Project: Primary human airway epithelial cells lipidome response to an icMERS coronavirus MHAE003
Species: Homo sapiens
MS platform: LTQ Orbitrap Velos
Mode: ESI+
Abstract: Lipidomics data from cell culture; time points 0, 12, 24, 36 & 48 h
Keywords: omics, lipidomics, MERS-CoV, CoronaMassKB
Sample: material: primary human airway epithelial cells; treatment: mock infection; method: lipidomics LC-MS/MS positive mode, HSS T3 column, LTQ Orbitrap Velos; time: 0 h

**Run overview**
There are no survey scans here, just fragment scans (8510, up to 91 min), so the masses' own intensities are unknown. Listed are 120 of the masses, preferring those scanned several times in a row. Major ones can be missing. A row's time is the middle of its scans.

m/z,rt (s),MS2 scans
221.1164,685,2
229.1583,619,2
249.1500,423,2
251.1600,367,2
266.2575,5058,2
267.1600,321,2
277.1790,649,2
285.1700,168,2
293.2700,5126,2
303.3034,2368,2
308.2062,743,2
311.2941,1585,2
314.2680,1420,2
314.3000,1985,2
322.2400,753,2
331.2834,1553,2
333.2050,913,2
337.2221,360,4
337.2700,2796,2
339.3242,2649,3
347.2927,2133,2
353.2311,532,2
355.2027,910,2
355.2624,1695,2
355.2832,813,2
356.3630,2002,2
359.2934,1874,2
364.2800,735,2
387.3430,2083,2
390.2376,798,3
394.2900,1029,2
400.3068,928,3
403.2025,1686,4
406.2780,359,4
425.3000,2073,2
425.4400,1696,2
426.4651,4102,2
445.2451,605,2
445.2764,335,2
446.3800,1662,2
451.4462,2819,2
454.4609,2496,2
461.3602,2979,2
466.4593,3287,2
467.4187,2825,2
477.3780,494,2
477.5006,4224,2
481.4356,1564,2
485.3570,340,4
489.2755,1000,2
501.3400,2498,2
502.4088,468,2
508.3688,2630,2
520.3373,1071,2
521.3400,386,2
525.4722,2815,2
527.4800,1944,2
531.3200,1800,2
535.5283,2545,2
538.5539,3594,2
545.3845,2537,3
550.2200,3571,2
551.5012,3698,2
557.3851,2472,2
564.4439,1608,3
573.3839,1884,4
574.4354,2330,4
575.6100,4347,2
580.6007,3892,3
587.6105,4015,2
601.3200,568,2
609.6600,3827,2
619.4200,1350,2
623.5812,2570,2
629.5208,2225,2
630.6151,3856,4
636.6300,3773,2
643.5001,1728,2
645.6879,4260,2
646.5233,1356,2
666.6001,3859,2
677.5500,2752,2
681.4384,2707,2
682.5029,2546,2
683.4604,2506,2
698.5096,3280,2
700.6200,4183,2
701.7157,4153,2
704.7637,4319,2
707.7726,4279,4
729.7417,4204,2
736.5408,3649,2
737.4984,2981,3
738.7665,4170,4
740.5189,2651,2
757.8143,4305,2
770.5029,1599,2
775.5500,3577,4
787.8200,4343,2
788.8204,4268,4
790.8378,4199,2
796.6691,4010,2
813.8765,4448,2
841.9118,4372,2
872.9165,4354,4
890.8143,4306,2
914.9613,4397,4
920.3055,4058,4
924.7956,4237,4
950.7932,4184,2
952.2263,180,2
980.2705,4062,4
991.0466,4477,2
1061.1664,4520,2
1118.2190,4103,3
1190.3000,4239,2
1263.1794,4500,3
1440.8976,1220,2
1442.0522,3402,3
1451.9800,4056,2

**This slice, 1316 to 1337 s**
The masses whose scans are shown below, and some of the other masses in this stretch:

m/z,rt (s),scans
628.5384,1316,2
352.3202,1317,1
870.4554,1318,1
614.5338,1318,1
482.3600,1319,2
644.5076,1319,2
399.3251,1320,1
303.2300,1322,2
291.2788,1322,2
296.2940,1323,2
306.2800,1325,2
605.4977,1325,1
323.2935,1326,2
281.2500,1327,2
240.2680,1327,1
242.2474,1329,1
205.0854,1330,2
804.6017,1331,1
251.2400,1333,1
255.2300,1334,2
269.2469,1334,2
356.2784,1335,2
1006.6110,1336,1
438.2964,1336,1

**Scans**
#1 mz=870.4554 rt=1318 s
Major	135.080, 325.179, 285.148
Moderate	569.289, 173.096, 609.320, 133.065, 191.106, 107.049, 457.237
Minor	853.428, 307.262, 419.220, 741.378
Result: Ion C54H64NO9+, likely [M+NH4]+ of C54H60O9; structure open. (p = 0.82). Class: Benzene and substituted derivatives.
Peak formulas, by exact mass: 107.049: C7H7O+; 133.065: C9H9O+; 135.080: C9H11O+; 173.096: C12H13O+; 191.106: C12H15O2+; 285.148: C18H21O3+; 325.179: C21H25O3+; 457.237: C30H33O4+; 569.289: C36H41O6+; 609.320: C39H45O6+; 853.428: C54H61O9+ loss of NH3
Chance of each structure for C54H60O9 [M+NH4]+: 0.16 CC1(C)c2ccc(cc2)OCC(O)COc2ccc(cc2)C(C)(C)c2ccc(cc2)OCC(O)COc2ccc(cc2)C(C)(C)c2ccc(cc2)OCC(O)COc2ccc1cc2; 0.06 CC(C)(c1ccc(O)cc1)c1ccc(OCC(O)COc2ccc(C(C)(C)c3ccc(OCC(O)COc4ccc(C(C)(C)c5ccc(OCC6CO6)cc5)cc4)cc3)cc2)cc1 (in silico); 0.03 C=C(C)c1ccccc1OCC(O)COc1ccc(C(C)(C)c2ccc(OCC(O)COc3ccc(C(C)(C)c4ccc(OCC(O)COc5ccccc5)cc4)cc3)cc2)cc1 (in silico); 0.75 none of these

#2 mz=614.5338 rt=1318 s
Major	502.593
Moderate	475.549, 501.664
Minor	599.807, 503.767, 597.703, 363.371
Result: Reads as inorganic or metal-containing ion. This scan alone may not settle the call. (p = 0.73)

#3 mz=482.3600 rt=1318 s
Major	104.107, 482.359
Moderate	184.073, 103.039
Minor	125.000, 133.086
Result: Likely the lipid LPC O-16:0 (C24H52NO6P, [M+H]+). (p = 0.83).
Peak formulas, by exact mass: 103.039: C4H7O3+; 104.107: C5H14NO+; 184.073: C5H15NO4P+; 482.359: C24H53NO6P+ precursor

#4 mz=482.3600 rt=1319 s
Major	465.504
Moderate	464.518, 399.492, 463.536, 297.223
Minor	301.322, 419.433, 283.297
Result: The ion is C24H53NO6P+. This scan alone may not settle the call. Some main peaks are unassigned, so the spectrum may be mixed.

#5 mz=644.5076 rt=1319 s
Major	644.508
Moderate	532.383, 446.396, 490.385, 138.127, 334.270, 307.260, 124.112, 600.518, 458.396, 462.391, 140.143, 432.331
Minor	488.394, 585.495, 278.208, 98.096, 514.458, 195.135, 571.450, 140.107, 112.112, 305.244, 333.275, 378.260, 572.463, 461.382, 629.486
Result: Neutral losses: CO2 to 600.518. Fragments with one fitting formula: 140.143 C9H18N+, 138.127 C9H16N+, 124.112 C8H14N+, 112.112 C7H14N+, 98.096 C6H12N+. Formula: undetermined. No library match.

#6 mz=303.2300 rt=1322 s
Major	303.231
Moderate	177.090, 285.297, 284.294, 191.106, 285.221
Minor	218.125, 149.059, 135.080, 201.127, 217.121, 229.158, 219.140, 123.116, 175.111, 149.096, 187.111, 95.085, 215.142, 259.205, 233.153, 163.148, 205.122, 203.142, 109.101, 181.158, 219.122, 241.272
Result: Best ion formula, uncertain: C20H31O2+. (p = 0.80).
Peak formulas, by exact mass: 95.085: C7H11+; 109.101: C8H13+; 123.116: C9H15+; 135.080: C9H11O+; 149.059: C9H9O2+; 149.096: C10H13O+; 163.148: C12H19+; 175.111: C12H15O+; 177.090: C11H13O2+; 181.158: C12H21O+; 187.111: C13H15O+; 191.106: C12H15O2+; 201.127: C14H17O+; 203.142: C14H19O+; 205.122: C13H17O2+ loss of C7H14; 215.142: C15H19O+ loss of C5H12O; 217.121: C14H17O2+ loss of C6H14; 229.158: C16H21O+ loss of C4H10O; 233.153: C15H21O2+ loss of C5H10; 259.205: C18H27O+ loss of C2H4O; 285.221: C20H29O+ loss of H2O; 303.231: C20H31O2+ precursor

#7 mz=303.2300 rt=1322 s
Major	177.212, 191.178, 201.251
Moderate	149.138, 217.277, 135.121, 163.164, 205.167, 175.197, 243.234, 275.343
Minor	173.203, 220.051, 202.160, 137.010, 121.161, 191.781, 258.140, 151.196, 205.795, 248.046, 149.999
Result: Best ion formula, uncertain: C20H31O2+. This scan alone may not settle the call. Some main peaks are unassigned, so the spectrum may be mixed.

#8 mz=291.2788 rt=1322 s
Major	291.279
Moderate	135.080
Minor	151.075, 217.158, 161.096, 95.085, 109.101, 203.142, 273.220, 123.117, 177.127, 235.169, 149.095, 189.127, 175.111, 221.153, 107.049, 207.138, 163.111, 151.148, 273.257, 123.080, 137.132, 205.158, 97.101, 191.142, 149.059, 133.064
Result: Fragments with one fitting formula: 151.148 C11H19+, 137.132 C10H17+, 123.117 C9H15+, 109.101 C8H13+, 97.101 C7H13+, 95.085 C7H11+. Formula: undetermined. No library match.

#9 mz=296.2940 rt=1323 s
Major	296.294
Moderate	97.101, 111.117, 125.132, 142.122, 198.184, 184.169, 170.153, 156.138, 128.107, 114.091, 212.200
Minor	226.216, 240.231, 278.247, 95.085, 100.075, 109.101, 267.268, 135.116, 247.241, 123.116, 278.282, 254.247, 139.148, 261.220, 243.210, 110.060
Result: Ion C19H38NO+, likely [M+H]+ of C19H37NO; structure open. (p = 0.96).
Peak formulas, by exact mass: 95.085: C7H11+; 97.101: C7H13+; 100.075: C5H10NO+; 109.101: C8H13+; 111.117: C8H15+; 114.091: C6H12NO+; 123.116: C9H15+; 125.132: C9H17+; 128.107: C7H14NO+; 135.116: C10H15+; 139.148: C10H19+; 142.122: C8H16NO+; 156.138: C9H18NO+; 170.153: C10H20NO+; 184.169: C11H22NO+; 198.184: C12H24NO+ loss of C7H14; 212.200: C13H26NO+ loss of C6H12; 226.216: C14H28NO+ loss of C5H10; 240.231: C15H30NO+ loss of C4H8; 247.241: C18H31+; 254.247: C16H32NO+ loss of C3H6; 267.268: C18H35O+ loss of CH3N; 296.294: C19H38NO+ precursor

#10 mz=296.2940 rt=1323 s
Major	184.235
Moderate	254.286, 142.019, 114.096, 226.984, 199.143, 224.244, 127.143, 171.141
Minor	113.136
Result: The ion is C19H38NO+. This scan alone may not settle the call. Some main peaks are unassigned, so the spectrum may be mixed.

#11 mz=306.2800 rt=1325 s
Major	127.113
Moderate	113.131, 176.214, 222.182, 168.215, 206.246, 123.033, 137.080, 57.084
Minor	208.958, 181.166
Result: Best ion formula, uncertain: C20H36NO+. This scan alone may not settle the call.

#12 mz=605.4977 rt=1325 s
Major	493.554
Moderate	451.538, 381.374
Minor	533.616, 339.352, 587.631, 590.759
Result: Reads as inorganic or metal-containing ion. This scan alone may not settle the call. (p = 0.78)

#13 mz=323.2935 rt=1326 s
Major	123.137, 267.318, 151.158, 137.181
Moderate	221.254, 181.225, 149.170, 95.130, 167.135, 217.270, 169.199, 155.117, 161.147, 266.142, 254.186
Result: The ion is C21H39O2+. This scan alone may not settle the call. Some main peaks are unassigned, so the spectrum may be mixed.

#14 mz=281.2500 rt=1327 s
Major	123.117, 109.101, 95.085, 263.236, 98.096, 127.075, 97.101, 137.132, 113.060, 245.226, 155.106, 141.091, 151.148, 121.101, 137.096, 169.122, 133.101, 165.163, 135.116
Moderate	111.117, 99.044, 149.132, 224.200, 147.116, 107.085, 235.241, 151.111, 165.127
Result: Formula: undetermined. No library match.

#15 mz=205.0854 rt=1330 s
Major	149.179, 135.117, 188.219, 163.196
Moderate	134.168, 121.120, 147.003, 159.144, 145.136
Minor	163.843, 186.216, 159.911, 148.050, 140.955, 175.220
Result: The ion is C12H13O3+. This scan alone may not settle the call. Some main peaks are unassigned, so the spectrum may be mixed.

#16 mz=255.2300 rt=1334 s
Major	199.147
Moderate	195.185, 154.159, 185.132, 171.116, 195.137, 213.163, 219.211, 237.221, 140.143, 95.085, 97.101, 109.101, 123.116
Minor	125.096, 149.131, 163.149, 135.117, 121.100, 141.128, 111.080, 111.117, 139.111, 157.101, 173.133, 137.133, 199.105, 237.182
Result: Best ion formula, uncertain: C16H31O2+. This scan alone may not settle the call.

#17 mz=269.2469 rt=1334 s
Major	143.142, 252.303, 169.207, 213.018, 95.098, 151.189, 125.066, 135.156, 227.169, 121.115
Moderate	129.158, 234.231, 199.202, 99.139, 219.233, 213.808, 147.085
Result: Best ion formula, uncertain: C17H33O2+. Some main peaks are unassigned, so the spectrum may be mixed.

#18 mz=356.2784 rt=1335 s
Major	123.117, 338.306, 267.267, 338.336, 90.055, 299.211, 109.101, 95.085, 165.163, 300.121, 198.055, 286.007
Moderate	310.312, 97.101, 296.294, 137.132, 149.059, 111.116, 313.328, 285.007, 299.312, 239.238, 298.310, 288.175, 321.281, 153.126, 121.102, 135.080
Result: Best ion formula, uncertain: C20H38NO4+. (p = 0.67).
Peak formulas, by exact mass: 90.055: C3H8NO2+; 95.085: C7H11+; 97.101: C7H13+; 109.101: C8H13+; 111.116: C8H15+; 121.102: C9H13+; 123.117: C9H15+; 135.080: C9H11O+; 137.132: C10H17+; 149.059: C9H9O2+; 165.163: C12H21+; 267.267: C18H35O+ loss of C2H3NO3

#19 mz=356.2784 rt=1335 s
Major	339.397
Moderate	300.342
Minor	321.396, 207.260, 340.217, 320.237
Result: Best ion formula, uncertain: C20H38NO4+. This scan alone may not settle the call. Some main peaks are unassigned, so the spectrum may be mixed.

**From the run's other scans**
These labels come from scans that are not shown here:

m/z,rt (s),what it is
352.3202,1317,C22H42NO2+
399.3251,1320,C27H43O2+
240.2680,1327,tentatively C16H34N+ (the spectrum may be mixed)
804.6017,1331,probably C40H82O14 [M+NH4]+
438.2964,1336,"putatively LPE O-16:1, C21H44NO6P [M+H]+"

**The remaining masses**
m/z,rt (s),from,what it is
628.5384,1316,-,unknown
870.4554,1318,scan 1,probably C54H60O9 [M+NH4]+
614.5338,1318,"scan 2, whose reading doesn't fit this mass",unknown
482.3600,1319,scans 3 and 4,"likely LPC O-16:0, C24H52NO6P [M+H]+"
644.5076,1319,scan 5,unknown
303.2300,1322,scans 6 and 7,tentatively C20H31O2+
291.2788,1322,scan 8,unknown
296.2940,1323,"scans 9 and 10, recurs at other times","probably C19H37NO [M+H]+ (perhaps background, or a peak's tail)"
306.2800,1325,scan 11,tentatively C20H36NO+
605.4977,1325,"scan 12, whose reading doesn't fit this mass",unknown
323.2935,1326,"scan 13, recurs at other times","probably C21H39O2+ (the spectrum may be mixed) (perhaps background, or a peak's tail)"
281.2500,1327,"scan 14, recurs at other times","unknown (perhaps background, or a peak's tail)"
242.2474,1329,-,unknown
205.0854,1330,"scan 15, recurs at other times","probably C12H13O3+ (the spectrum may be mixed) (perhaps background, or a peak's tail)"
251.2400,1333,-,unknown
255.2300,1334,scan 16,tentatively C16H31O2+
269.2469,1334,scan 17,tentatively C17H33O2+ (the spectrum may be mixed)
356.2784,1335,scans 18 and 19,tentatively C20H38NO4+
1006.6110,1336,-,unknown